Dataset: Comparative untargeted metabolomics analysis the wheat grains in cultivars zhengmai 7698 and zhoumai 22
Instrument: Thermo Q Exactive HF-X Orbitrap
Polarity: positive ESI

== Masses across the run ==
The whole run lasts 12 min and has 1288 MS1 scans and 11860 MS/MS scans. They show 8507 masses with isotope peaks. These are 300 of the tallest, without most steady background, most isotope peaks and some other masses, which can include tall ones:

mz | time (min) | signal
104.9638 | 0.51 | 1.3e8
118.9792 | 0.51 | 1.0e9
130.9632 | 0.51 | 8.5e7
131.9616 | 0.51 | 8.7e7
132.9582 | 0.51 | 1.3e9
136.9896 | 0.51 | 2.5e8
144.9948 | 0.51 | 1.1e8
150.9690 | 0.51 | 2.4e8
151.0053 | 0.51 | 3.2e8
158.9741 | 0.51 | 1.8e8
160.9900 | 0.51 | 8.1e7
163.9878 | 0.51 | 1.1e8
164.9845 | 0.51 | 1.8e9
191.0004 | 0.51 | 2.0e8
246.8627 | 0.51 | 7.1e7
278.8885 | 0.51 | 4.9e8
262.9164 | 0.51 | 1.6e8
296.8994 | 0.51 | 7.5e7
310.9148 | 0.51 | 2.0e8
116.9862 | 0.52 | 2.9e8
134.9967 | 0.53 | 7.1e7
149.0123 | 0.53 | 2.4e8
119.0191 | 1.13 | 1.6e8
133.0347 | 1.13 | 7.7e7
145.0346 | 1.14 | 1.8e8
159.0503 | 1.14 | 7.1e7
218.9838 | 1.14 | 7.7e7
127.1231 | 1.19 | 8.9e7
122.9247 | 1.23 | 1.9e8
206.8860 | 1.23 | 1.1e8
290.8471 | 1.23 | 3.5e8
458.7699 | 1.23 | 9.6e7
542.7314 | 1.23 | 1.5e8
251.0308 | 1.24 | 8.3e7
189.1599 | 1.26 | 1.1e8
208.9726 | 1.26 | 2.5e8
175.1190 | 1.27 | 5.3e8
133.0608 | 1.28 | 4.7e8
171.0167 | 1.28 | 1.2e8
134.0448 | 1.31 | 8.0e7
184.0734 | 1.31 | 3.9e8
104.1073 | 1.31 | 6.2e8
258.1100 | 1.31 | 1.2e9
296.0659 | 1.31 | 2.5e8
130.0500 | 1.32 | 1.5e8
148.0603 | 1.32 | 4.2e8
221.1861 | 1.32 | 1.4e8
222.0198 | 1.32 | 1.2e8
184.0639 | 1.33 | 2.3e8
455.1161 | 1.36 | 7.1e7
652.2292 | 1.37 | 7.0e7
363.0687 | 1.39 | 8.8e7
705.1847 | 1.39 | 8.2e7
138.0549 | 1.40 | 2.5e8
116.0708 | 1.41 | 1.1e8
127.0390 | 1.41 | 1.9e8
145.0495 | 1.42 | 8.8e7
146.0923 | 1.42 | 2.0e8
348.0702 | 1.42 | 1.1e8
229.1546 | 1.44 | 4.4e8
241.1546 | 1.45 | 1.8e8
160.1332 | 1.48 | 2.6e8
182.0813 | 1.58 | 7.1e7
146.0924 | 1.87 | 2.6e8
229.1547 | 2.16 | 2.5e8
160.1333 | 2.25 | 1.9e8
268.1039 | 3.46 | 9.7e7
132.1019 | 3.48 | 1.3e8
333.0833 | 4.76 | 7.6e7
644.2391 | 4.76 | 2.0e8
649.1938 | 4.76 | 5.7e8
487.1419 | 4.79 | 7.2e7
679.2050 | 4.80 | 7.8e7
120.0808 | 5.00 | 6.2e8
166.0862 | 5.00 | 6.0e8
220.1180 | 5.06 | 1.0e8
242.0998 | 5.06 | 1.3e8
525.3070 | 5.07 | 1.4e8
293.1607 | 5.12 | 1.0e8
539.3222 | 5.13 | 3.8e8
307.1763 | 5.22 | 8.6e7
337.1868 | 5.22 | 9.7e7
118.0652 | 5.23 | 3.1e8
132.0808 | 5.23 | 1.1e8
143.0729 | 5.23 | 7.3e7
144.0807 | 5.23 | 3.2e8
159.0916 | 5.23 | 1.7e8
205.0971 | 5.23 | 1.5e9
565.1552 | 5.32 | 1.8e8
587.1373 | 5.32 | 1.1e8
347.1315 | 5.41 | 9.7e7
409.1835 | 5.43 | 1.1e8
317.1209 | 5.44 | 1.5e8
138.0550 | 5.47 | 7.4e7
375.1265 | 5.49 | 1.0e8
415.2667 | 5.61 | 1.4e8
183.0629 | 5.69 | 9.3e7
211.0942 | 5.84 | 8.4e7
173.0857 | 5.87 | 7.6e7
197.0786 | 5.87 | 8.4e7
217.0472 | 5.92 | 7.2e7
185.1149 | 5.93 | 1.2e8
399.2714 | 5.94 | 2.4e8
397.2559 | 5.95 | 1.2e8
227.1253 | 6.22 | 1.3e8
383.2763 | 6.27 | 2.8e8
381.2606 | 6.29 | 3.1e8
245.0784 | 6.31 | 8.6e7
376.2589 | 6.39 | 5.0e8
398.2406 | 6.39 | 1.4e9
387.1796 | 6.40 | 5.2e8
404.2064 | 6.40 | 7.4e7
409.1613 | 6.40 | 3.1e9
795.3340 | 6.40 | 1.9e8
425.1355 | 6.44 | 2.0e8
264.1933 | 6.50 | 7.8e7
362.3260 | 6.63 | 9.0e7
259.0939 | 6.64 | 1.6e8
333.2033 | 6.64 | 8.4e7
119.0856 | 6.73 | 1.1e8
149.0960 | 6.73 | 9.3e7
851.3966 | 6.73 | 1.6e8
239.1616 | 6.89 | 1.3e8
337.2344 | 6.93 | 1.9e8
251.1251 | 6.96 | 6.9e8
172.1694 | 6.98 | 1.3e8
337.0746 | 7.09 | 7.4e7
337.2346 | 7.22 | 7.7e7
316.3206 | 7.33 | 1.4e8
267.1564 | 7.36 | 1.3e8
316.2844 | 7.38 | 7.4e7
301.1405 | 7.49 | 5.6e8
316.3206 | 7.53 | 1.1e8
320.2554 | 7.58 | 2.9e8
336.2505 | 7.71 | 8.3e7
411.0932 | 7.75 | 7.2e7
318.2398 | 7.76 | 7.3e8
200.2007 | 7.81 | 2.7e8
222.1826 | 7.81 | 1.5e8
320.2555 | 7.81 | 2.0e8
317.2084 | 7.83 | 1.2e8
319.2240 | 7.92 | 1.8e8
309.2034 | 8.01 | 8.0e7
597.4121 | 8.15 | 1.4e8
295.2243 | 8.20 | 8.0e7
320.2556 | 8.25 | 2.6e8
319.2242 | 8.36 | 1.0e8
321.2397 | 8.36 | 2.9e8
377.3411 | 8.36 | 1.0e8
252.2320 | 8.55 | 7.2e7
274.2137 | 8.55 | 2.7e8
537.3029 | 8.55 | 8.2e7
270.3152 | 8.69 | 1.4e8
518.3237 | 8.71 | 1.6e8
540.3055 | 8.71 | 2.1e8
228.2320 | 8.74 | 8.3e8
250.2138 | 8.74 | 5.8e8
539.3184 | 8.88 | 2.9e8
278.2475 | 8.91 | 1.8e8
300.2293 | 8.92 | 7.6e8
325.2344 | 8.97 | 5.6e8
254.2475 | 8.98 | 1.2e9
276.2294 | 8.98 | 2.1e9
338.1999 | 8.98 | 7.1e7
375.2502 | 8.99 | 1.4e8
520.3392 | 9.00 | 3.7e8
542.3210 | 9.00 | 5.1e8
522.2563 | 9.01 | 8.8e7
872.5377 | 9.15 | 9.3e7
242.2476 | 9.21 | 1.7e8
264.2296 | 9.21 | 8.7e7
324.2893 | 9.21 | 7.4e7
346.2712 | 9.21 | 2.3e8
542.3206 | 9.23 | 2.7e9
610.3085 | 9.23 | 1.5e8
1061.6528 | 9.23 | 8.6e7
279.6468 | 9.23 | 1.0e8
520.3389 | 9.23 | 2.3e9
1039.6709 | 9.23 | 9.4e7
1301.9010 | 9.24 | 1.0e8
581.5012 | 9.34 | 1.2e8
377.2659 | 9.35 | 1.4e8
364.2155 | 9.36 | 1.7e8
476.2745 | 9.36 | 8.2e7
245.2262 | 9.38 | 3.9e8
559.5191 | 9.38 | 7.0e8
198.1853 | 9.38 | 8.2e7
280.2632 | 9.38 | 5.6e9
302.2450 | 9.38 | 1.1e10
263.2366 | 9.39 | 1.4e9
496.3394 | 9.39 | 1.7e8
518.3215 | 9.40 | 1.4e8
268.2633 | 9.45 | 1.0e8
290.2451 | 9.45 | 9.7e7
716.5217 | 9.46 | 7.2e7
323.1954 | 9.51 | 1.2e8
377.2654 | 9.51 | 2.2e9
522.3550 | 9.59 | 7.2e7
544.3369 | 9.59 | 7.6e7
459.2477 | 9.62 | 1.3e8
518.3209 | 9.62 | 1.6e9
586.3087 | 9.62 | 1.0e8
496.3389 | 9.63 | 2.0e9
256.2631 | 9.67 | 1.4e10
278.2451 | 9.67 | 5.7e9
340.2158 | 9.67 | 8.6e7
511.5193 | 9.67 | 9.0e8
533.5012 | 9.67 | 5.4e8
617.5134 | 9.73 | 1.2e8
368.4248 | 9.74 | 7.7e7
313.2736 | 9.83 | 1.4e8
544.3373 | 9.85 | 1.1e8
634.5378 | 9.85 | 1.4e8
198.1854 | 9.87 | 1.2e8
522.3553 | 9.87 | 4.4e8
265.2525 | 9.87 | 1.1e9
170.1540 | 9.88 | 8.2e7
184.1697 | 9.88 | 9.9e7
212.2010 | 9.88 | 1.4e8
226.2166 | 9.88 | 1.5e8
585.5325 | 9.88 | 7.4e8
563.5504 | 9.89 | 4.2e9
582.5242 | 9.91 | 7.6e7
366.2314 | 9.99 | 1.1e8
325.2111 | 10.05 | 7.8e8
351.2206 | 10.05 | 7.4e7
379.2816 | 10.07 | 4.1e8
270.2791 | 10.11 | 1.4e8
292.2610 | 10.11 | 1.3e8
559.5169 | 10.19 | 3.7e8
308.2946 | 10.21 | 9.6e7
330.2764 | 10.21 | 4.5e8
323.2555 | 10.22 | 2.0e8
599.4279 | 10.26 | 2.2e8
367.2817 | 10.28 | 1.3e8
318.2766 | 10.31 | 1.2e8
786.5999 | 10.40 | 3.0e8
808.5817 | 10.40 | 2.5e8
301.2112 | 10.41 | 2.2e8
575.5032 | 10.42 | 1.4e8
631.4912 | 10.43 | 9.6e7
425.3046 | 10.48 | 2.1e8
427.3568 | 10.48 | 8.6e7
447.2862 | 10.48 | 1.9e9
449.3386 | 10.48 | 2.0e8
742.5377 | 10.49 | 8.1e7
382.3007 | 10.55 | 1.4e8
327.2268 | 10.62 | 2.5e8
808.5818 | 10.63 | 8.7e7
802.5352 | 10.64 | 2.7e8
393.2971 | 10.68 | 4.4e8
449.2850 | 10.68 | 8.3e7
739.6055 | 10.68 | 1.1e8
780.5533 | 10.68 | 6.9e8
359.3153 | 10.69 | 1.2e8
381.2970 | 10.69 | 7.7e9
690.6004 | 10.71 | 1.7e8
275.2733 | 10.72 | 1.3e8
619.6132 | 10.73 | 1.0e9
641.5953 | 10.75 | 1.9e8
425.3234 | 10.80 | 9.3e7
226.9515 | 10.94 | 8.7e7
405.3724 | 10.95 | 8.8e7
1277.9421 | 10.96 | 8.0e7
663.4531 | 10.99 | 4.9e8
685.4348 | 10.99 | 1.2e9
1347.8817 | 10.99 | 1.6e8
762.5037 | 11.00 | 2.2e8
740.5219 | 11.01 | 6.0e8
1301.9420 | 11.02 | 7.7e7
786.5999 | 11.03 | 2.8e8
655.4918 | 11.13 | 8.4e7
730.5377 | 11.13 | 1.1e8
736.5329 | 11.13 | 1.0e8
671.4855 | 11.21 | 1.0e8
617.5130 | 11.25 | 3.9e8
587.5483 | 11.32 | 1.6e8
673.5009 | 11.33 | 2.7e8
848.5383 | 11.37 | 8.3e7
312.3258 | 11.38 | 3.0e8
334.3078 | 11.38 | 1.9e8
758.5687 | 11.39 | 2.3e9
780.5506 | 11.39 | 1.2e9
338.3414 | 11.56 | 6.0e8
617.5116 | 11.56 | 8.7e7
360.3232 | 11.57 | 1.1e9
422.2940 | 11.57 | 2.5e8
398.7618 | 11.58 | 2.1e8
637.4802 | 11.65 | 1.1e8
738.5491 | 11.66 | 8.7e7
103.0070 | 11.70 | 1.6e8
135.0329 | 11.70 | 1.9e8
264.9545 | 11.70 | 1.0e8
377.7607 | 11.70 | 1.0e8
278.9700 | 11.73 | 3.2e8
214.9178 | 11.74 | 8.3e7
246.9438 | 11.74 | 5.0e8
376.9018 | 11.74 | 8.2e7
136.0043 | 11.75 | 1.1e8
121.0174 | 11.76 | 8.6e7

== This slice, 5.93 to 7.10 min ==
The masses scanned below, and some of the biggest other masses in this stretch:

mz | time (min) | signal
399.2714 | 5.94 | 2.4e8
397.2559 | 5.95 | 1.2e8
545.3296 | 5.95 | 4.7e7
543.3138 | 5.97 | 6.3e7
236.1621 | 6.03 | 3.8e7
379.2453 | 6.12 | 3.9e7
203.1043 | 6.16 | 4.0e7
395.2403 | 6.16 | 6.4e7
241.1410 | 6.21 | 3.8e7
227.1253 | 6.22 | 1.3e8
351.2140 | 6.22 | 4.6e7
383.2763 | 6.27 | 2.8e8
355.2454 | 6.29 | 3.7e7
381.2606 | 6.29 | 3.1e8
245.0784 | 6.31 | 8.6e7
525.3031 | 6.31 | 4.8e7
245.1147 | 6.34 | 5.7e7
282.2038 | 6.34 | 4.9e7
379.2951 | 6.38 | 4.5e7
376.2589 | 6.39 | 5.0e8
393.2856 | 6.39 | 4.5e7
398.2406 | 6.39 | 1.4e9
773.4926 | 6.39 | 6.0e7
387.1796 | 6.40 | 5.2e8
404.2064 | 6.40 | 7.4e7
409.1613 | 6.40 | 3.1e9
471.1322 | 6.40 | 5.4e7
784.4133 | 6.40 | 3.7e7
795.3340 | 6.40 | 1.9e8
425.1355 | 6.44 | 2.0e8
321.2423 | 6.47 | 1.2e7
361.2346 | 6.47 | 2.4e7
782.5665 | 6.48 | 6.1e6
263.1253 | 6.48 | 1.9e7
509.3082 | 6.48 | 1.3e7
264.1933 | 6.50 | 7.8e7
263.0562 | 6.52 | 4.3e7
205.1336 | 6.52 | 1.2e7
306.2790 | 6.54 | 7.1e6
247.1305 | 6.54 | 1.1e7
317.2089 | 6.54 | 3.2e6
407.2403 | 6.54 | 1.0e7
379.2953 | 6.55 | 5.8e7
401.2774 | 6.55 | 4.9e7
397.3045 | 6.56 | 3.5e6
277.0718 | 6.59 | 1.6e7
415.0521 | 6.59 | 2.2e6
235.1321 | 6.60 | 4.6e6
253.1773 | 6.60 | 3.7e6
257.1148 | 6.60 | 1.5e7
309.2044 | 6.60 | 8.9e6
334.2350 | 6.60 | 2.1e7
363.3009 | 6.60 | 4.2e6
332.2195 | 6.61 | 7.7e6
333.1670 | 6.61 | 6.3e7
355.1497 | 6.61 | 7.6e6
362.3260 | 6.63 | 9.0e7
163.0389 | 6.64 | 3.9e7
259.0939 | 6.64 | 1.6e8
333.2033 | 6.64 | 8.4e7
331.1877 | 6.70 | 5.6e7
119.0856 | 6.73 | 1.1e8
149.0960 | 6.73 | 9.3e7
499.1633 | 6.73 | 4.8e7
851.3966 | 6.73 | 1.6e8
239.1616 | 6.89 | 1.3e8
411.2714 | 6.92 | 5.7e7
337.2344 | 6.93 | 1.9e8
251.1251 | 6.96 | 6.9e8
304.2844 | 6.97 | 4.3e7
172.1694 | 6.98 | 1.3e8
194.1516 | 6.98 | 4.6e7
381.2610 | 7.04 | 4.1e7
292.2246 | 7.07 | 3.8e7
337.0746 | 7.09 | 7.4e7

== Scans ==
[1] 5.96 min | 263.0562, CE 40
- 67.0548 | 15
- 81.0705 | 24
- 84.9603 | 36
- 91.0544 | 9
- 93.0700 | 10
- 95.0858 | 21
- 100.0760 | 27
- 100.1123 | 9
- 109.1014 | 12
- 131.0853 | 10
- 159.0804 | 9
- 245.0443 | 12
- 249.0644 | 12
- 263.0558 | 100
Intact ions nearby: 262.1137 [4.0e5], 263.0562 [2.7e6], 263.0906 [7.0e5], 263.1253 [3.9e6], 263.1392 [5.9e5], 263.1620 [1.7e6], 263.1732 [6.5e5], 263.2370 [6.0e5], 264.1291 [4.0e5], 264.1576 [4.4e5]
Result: By mass alone: 131.0853 C10H11+, 100.0760 C5H10NO+, 93.0700 C7H9+, 91.0544 C7H7+, 67.0548 C5H7+. Possible markers: 91.0544 (benzyl or tropylium). Formula: undetermined. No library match. The spectrum may be mixed.

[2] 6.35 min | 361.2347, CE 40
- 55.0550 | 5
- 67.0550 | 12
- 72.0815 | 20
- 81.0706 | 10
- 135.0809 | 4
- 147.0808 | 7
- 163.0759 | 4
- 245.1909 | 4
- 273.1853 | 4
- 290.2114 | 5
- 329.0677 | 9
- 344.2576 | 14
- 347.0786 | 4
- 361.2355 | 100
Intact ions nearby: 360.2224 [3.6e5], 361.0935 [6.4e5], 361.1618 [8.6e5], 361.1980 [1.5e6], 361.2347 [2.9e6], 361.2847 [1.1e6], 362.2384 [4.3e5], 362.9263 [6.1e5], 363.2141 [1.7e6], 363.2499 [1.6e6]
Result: By mass alone: 135.0809 C9H11O+, 81.0706 C6H9+, 72.0815 C4H10N+, 67.0550 C5H7+, 55.0550 C4H7+. Formula: undetermined. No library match. The spectrum may be mixed.

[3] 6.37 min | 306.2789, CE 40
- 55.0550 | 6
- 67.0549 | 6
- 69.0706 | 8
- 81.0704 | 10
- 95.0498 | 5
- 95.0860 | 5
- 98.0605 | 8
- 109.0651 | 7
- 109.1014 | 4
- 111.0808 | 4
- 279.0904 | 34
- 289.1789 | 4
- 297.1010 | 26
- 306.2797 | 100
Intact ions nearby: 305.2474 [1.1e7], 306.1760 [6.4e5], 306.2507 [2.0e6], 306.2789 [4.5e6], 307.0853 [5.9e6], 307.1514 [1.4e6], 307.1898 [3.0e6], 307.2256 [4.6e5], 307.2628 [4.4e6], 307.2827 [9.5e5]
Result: Ion formula C20H36NO+; adduct and structure open. This scan alone may not settle the call.

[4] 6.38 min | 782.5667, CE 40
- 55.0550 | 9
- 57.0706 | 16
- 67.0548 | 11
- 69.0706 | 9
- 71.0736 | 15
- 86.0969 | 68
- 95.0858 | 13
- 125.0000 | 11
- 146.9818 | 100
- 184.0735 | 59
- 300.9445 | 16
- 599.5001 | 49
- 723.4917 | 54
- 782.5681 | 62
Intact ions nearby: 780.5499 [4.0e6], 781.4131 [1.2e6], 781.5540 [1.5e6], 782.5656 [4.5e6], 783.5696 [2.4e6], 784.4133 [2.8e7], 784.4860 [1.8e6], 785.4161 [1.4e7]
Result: Ion formula probably C42H82NNaO8P+. Class: Glycerophospholipids.
Assigned peaks:
55.0550 C4H7+
57.0706 C4H9+
67.0548 C5H7+
69.0706 C5H9+
86.0969 C5H12N+
95.0858 C7H11+
146.9818 C2H5NaO4P+
599.5001 C37H68NaO4+ loss of C5H14NO4P
782.5681 C42H82NNaO8P+ precursor

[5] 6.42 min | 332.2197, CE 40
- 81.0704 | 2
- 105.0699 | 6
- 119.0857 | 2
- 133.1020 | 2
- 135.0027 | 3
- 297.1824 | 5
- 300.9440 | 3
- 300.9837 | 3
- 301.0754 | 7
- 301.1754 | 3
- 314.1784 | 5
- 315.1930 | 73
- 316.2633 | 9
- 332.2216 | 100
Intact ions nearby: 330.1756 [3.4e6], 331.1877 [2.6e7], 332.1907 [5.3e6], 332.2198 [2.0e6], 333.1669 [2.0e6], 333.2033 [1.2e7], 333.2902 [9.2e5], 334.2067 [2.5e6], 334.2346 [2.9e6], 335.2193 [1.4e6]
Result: Neutral losses: NH3 to 315.1930. By mass alone: 105.0699 C8H9+. Tentative formulas, best first: C18H31NNaO3+, score 0.13. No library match. The spectrum may be mixed.

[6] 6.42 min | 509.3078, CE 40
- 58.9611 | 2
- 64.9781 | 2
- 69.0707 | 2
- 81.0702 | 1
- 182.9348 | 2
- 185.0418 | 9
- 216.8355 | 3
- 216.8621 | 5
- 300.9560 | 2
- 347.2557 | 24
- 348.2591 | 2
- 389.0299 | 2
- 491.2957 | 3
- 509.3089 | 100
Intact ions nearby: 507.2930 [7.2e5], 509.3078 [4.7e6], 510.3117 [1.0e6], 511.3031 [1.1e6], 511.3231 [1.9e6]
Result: C26H46NaO8+; most likely C26H46O8 as [M+Na]+. No structure assigned. This scan alone may not settle the call.
Assigned peaks:
69.0707 C5H9+
81.0702 C6H9+
185.0418 C6H10NaO5+
347.2557 C20H36NaO3+ loss of C6H10O5
509.3089 C26H46NaO8+ precursor

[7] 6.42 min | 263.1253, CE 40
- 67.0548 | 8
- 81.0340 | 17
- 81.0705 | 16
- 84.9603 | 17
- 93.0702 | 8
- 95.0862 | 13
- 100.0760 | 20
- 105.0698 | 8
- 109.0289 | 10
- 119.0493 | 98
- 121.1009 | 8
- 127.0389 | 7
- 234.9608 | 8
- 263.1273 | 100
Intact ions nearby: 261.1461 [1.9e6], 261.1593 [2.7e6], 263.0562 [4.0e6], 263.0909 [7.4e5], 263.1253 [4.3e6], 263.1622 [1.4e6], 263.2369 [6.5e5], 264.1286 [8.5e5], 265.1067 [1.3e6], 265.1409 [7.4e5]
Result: By mass alone: 121.1009 C9H13+, 109.0289 C6H5O2+, 105.0698 C8H9+, 100.0760 C5H10NO+, 95.0862 C7H11+, 93.0702 C7H9+, 81.0705 C6H9+, 81.0340 C5H5O+, 67.0548 C5H7+. Formula: undetermined. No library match. The spectrum may be mixed.

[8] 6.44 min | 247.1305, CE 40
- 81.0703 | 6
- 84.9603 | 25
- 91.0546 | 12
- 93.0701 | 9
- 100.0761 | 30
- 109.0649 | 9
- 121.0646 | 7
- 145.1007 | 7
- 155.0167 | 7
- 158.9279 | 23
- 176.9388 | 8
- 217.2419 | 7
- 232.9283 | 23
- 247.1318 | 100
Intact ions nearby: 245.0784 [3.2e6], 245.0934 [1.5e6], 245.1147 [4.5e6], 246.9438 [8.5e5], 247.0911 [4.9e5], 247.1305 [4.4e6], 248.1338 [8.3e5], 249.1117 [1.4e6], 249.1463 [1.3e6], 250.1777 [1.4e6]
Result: C13H20NaO3+; most likely C13H20O3 as [M+Na]+. No structure assigned.

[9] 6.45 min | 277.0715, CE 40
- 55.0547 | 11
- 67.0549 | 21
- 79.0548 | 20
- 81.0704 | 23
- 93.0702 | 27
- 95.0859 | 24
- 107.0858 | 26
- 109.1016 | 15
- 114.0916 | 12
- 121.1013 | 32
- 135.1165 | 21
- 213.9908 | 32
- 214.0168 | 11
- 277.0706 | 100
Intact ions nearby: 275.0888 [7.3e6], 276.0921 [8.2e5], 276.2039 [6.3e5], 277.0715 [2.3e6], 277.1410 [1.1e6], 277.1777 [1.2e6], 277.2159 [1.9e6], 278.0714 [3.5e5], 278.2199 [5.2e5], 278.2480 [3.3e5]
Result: Ion formula probably C14H13O6+. This spectrum alone may not be enough to confirm it. The spectrum may be mixed.

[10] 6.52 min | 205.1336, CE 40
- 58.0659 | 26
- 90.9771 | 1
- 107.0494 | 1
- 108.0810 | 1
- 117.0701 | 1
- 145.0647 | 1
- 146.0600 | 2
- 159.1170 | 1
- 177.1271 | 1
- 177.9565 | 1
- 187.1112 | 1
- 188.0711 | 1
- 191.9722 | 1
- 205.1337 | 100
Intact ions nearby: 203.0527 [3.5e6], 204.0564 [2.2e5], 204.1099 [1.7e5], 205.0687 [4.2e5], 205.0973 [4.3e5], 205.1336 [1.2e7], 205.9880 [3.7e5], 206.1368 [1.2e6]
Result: C12H17N2O+; most likely C12H16N2O as [M+H]+. No structure assigned.
Candidates for C12H16N2O [M+H]+, with the chance of each:
N-Methylcytisine, CN1CC2CC(C1)c1cccc(=O)n1C2: 0.16
other: 0.84
Assigned peaks:
58.0659 C3H8N+ loss of C9H9NO
146.0600 C9H8NO+ loss of C3H9N
205.1337 C12H17N2O+ precursor

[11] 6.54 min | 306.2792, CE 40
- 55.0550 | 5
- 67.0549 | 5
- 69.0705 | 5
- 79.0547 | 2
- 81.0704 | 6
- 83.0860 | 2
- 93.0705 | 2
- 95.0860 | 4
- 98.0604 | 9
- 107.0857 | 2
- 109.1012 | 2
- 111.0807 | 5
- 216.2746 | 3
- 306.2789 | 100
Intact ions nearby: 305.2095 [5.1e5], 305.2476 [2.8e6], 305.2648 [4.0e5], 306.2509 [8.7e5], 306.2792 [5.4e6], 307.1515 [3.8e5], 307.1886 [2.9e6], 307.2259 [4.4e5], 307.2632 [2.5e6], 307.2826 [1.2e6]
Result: C20H36NO+; most likely C20H35NO as [M+H]+. No structure assigned.
Assigned peaks:
55.0550 C4H7+
67.0549 C5H7+
69.0705 C5H9+
79.0547 C6H7+
81.0704 C6H9+
83.0860 C6H11+
93.0705 C7H9+
95.0860 C7H11+
98.0604 C5H8NO+
107.0857 C8H11+ loss of C12H25NO
109.1012 C8H13+ loss of C12H23NO
111.0807 C7H11O+ loss of C13H25N
306.2789 C20H36NO+ precursor

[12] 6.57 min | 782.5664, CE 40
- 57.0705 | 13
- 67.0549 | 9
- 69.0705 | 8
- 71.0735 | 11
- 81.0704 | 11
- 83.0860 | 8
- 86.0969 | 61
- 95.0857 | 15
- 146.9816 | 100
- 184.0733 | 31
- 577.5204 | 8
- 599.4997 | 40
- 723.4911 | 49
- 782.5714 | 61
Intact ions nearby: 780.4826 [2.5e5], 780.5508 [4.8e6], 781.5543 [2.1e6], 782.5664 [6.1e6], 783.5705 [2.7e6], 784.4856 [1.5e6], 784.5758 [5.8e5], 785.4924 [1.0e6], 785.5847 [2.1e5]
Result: Ion formula probably C42H82NNaO8P+. Class: Glycerophospholipids.
Assigned peaks:
57.0705 C4H9+
67.0549 C5H7+
69.0705 C5H9+
81.0704 C6H9+
83.0860 C6H11+
86.0969 C5H12N+
95.0857 C7H11+
146.9816 C2H5NaO4P+
599.4997 C37H68NaO4+ loss of C5H14NO4P
782.5714 C42H82NNaO8P+ precursor

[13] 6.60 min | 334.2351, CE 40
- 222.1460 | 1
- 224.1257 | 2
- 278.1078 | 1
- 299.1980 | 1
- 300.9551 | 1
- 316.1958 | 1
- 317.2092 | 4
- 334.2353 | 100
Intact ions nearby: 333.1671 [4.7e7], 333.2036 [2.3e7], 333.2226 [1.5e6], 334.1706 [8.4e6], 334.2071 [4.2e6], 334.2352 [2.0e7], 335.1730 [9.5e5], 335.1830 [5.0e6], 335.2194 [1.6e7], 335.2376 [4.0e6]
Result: Ion formula probably C18H33NNaO3+.
Assigned peaks:
222.1460 C11H21NNaO2+ loss of C7H12O
224.1257 C10H19NNaO3+ loss of C8H14
317.2092 C18H30NaO3+ loss of NH3
334.2353 C18H33NNaO3+ precursor

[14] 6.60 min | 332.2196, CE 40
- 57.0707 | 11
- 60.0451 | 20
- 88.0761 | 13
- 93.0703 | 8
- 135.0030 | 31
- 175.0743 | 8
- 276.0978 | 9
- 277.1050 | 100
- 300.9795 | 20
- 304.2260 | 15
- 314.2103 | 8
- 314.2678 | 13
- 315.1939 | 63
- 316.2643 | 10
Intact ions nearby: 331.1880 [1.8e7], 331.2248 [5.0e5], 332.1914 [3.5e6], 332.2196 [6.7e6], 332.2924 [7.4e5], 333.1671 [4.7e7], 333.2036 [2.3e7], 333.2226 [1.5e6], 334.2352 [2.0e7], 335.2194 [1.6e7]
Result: Neutral losses: NH3 to 315.1939, CO to 304.2260. By mass alone: 93.0703 C7H9+, 88.0761 C4H10NO+, 60.0451 C2H6NO+, 57.0707 C4H9+. Formula: undetermined. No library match.

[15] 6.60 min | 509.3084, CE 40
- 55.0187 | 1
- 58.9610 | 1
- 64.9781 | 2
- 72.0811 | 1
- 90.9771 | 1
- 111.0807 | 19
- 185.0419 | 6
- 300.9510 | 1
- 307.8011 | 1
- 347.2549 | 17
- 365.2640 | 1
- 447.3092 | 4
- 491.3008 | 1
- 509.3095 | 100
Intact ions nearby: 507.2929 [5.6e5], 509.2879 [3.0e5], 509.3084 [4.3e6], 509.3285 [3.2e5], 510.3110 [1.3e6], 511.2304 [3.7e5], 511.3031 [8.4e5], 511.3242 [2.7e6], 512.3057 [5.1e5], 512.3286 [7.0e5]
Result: Ion formula probably C26H46NaO8+. Another ion of the same compound would help confirm this.
Assigned peaks:
55.0187 C3H3O+
111.0807 C7H11O+
185.0419 C6H10NaO5+
447.3092 C25H44NaO5+ loss of CH2O3
491.3008 C26H44NaO7+ loss of H2O
509.3095 C26H46NaO8+ precursor

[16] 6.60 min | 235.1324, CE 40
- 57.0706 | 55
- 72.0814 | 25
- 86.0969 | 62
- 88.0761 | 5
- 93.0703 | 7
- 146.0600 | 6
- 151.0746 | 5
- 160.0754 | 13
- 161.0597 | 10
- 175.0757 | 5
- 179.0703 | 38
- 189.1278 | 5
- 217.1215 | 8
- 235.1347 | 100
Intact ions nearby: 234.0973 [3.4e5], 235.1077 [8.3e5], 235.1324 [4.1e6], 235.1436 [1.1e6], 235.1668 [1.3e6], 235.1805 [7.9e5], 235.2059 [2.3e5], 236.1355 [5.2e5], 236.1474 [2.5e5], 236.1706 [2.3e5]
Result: Neutral losses: C4H8 to 179.0703. By mass alone: 93.0703 C7H9+, 88.0761 C4H10NO+, 86.0969 C5H12N+, 72.0814 C4H10N+, 57.0706 C4H9+. Possible markers: 86.0969 (leucine or isoleucine immonium). Formula: undetermined. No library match. The spectrum may be mixed.

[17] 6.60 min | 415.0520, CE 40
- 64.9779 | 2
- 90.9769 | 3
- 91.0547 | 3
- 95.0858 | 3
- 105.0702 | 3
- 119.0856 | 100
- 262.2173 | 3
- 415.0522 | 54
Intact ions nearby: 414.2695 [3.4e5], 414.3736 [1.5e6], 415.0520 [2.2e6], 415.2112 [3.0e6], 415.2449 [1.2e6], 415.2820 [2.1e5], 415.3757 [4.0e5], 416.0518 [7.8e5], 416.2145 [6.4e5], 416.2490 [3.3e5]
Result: By mass alone: 119.0856 C9H11+. Tentative formulas, best first: C16H15O13+, score 0.22. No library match. The spectrum may be mixed.

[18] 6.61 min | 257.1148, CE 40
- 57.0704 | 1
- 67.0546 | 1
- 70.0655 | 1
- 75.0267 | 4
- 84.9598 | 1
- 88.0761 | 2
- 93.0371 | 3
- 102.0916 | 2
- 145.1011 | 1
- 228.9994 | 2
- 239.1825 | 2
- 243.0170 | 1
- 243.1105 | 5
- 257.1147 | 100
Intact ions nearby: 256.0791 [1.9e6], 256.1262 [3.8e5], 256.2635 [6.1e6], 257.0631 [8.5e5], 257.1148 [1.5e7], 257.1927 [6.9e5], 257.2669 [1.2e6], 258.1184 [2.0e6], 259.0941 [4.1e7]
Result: By mass alone: 145.1011 C11H13+, 102.0916 C5H12NO+, 88.0761 C4H10NO+, 70.0655 C4H8N+, 67.0546 C5H7+, 57.0704 C4H9+. Possible markers: 70.0655 (proline immonium). Formula: undetermined. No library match.

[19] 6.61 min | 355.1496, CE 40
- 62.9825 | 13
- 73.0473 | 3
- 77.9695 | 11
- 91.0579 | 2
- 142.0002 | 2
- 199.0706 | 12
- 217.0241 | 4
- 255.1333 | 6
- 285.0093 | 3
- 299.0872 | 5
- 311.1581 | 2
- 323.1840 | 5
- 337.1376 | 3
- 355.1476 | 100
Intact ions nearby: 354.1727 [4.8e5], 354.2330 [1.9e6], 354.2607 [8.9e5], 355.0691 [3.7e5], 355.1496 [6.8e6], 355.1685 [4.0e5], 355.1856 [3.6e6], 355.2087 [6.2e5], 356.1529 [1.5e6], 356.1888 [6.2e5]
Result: Neutral losses: C4H8 to 299.0872. Formula: undetermined. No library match.

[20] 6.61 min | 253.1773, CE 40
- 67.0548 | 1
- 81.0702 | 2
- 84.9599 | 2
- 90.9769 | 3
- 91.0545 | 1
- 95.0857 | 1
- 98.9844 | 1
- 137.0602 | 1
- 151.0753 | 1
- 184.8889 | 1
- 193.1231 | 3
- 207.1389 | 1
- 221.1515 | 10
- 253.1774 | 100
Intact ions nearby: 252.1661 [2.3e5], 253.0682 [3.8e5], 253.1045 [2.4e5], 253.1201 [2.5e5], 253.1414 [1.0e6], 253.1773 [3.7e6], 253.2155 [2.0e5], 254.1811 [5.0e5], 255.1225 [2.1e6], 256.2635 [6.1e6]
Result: Neutral losses: CH4O to 221.1515. Formula: undetermined. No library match.

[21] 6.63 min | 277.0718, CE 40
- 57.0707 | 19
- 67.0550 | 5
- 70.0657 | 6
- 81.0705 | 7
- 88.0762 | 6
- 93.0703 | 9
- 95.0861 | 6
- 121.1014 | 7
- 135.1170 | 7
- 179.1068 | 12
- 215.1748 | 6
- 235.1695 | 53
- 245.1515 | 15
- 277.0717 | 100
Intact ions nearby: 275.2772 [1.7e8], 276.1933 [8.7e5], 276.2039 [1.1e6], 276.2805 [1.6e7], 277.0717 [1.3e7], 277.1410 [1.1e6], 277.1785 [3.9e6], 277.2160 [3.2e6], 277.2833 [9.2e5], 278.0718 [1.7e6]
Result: By mass alone: 93.0703 C7H9+, 88.0762 C4H10NO+, 81.0705 C6H9+, 70.0657 C4H8N+, 67.0550 C5H7+, 57.0707 C4H9+. Formula: undetermined. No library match.

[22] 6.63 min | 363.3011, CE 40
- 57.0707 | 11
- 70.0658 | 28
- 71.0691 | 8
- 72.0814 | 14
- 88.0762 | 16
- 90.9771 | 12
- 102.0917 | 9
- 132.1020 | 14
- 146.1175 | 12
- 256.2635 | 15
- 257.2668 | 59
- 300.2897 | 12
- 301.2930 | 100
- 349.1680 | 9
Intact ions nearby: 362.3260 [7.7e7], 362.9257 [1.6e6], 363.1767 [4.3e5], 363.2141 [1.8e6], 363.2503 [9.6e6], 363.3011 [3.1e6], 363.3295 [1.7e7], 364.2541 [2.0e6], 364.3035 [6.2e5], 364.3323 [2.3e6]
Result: Ion formula probably C22H39N2O2+. This scan alone may not settle the call. The spectrum may be mixed.

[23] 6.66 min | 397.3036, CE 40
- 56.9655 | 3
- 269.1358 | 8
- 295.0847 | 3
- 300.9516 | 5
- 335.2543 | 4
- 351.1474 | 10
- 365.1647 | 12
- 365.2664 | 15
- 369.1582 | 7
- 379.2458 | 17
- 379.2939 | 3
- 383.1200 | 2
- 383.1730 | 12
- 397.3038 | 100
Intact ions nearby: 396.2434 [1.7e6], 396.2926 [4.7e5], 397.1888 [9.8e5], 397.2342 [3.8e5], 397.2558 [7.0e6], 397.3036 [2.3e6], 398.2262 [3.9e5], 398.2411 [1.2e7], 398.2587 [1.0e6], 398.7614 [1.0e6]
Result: Ion formula probably C20H42N2NaO4+. Another ion of the same compound would help confirm this. The spectrum may be mixed.

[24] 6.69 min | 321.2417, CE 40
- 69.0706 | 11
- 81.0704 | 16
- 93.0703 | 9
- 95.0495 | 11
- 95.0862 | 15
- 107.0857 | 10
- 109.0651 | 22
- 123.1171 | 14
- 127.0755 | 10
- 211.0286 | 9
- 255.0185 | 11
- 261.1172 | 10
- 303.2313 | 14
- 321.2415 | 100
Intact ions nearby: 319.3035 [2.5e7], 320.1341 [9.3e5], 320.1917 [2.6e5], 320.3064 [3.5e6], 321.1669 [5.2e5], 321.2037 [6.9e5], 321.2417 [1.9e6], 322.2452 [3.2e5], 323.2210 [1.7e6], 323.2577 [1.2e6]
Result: Ion formula C20H33O3+; adduct and structure open.
Assigned peaks:
69.0706 C5H9+
81.0704 C6H9+
93.0703 C7H9+
95.0495 C6H7O+
95.0862 C7H11+
107.0857 C8H11+
109.0651 C7H9O+
123.1171 C9H15+ loss of C11H18O3
127.0755 C7H11O2+ loss of C13H22O
303.2313 C20H31O2+ loss of H2O
321.2415 C20H33O3+ precursor

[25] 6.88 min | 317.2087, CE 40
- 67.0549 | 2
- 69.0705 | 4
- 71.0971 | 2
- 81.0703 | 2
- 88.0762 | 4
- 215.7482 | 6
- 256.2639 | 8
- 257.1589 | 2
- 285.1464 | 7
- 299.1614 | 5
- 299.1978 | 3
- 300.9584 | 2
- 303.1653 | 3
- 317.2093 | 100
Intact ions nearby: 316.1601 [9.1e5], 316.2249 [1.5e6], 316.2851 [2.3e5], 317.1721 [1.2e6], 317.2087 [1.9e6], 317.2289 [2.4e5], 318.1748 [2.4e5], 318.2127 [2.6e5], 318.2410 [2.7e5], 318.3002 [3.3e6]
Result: Ion formula C18H30NaO3+; adduct and structure open. Another ion of the same compound would help confirm this.

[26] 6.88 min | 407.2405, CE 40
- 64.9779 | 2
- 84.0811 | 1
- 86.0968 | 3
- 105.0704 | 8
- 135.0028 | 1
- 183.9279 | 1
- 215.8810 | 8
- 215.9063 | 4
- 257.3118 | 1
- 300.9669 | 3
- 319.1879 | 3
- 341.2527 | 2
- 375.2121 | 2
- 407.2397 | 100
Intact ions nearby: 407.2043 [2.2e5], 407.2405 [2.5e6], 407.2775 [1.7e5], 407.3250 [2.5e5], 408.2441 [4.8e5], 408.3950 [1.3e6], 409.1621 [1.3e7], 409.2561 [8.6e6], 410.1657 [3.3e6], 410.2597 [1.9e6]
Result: By mass alone: 105.0704 C8H9+, 86.0968 C5H12N+, 84.0811 C5H10N+. Possible markers: 86.0968 (leucine or isoleucine immonium), 84.0811 (lysine or pipecolate immonium). Formula: undetermined. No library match.

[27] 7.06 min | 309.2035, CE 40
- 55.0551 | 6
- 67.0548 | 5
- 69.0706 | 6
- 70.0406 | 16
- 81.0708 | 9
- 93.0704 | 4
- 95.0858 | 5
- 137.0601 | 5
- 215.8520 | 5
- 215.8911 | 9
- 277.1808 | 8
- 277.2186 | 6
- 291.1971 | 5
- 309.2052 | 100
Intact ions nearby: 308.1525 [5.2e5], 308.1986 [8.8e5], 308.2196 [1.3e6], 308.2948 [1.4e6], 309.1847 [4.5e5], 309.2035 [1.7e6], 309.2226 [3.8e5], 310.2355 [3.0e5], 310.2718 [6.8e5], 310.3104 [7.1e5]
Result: Ion formula probably C16H30NaO4+. This spectrum alone may not be enough to confirm it. The spectrum may be mixed.
Assigned peaks:
55.0551 C4H7+
67.0548 C5H7+
69.0706 C5H9+
81.0708 C6H9+
93.0704 C7H9+
95.0858 C7H11+
137.0601 C8H9O2+
309.2052 C16H30NaO4+ precursor

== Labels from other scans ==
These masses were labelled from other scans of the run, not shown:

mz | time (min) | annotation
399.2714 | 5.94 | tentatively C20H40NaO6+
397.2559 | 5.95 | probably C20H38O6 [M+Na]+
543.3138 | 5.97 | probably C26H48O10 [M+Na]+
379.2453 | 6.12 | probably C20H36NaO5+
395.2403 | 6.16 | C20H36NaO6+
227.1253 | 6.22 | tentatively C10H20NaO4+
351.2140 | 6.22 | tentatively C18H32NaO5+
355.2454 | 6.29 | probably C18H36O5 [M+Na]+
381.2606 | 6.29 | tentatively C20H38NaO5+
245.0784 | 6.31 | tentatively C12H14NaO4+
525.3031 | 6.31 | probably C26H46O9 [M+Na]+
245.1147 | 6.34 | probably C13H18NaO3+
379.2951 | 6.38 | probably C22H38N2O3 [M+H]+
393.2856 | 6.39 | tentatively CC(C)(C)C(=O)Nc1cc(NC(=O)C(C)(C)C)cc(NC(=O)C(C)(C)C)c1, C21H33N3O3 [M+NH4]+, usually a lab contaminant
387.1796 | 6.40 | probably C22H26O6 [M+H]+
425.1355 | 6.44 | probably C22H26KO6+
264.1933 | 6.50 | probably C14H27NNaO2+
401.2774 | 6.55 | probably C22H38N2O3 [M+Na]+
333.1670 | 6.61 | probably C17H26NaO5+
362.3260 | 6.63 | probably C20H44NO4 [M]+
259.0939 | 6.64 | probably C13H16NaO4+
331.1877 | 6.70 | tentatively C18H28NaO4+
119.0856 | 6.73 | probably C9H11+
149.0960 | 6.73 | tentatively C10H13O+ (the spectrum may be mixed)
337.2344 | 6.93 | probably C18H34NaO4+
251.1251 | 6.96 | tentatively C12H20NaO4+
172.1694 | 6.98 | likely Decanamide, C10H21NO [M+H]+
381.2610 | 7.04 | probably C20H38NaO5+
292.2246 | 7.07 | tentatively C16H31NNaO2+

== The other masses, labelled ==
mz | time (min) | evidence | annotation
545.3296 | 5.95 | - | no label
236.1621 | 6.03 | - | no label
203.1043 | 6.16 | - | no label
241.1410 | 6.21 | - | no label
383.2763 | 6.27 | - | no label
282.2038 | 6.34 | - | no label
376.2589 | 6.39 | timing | probably [M+H]+ of the molecule that gives 393.2856 (C21H33N3O3), usually a lab contaminant
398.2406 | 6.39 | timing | probably [M+Na]+ of the molecule that gives 393.2856 (C21H33N3O3), usually a lab contaminant
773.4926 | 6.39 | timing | probably [2M+Na]+ of the molecule that gives 393.2856 (C21H33N3O3), usually a lab contaminant
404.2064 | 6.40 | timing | probably [M+NH4]+ of the molecule that gives 387.1796 (C22H26O6)
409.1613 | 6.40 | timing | probably [M+Na]+ of the molecule that gives 387.1796 (C22H26O6)
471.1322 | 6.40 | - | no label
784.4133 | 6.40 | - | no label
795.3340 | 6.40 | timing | probably [2M+Na]+ of the molecule that gives 387.1796 (C22H26O6)
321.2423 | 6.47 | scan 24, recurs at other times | C20H33O3+ (perhaps background, or a peak's tail)
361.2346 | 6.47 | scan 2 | no label
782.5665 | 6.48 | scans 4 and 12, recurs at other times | tentatively C42H82NNaO8P+ (perhaps background, or a peak's tail)
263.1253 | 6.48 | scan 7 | no label
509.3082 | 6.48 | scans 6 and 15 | probably C26H46O8 [M+Na]+
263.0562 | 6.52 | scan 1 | no label
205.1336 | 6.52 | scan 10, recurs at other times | probably C12H16N2O [M+H]+ (perhaps background, or a peak's tail)
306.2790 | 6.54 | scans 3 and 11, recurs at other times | probably C20H35NO [M+H]+ (perhaps background, or a peak's tail)
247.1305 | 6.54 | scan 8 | probably C13H20O3 [M+Na]+
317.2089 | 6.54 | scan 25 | probably C18H30NaO3+
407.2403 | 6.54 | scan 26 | no label
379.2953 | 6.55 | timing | probably [M+H]+ of the molecule that gives 401.2774 (C22H38N2O3)
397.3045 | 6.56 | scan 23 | tentatively C20H42N2NaO4+ (the spectrum may be mixed)
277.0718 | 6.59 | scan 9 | tentatively C14H13O6+ (the spectrum may be mixed)
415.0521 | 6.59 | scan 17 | no label
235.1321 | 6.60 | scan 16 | no label
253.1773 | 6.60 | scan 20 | no label
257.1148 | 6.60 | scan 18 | no label
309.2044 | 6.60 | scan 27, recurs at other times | tentatively C16H30NaO4+ (the spectrum may be mixed) (perhaps background, or a peak's tail)
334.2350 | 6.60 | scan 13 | tentatively C18H33NNaO3+
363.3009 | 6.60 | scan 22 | tentatively C22H39N2O2+ (the spectrum may be mixed)
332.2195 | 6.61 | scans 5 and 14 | no label
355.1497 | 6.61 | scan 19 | no label
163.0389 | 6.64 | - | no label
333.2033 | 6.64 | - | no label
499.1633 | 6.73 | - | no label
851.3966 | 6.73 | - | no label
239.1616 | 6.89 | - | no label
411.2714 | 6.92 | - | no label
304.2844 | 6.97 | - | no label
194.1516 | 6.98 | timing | probably [M+Na]+ of the molecule that gives 172.1694 (likely Decanamide)
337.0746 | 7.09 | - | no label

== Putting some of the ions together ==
- At 6.39 min, 4 masses probably come from one molecule, tentatively CC(C)(C)C(=O)Nc1cc(NC(=O)C(C)(C)C)cc(NC(=O)C(C)(C)C)c1 (C21H33N3O3), usually a lab contaminant: 393.2856 [M+NH4]+, 376.2589 [M+H]+, 398.2406 [M+Na]+ and 773.4926 [2M+Na]+.
- At 6.40 min, 4 masses probably come from one molecule, C22H26O6: 387.1796 [M+H]+, 409.1613 [M+Na]+, 404.2064 [M+NH4]+ and 795.3340 [2M+Na]+.
- At 6.55 min, 2 masses probably come from one molecule, C22H38N2O3: 401.2774 [M+Na]+ and 379.2953 [M+H]+.
- At 6.98 min, 2 masses probably come from one molecule, likely Decanamide (C10H21NO): 172.1694 [M+H]+ and 194.1516 [M+Na]+.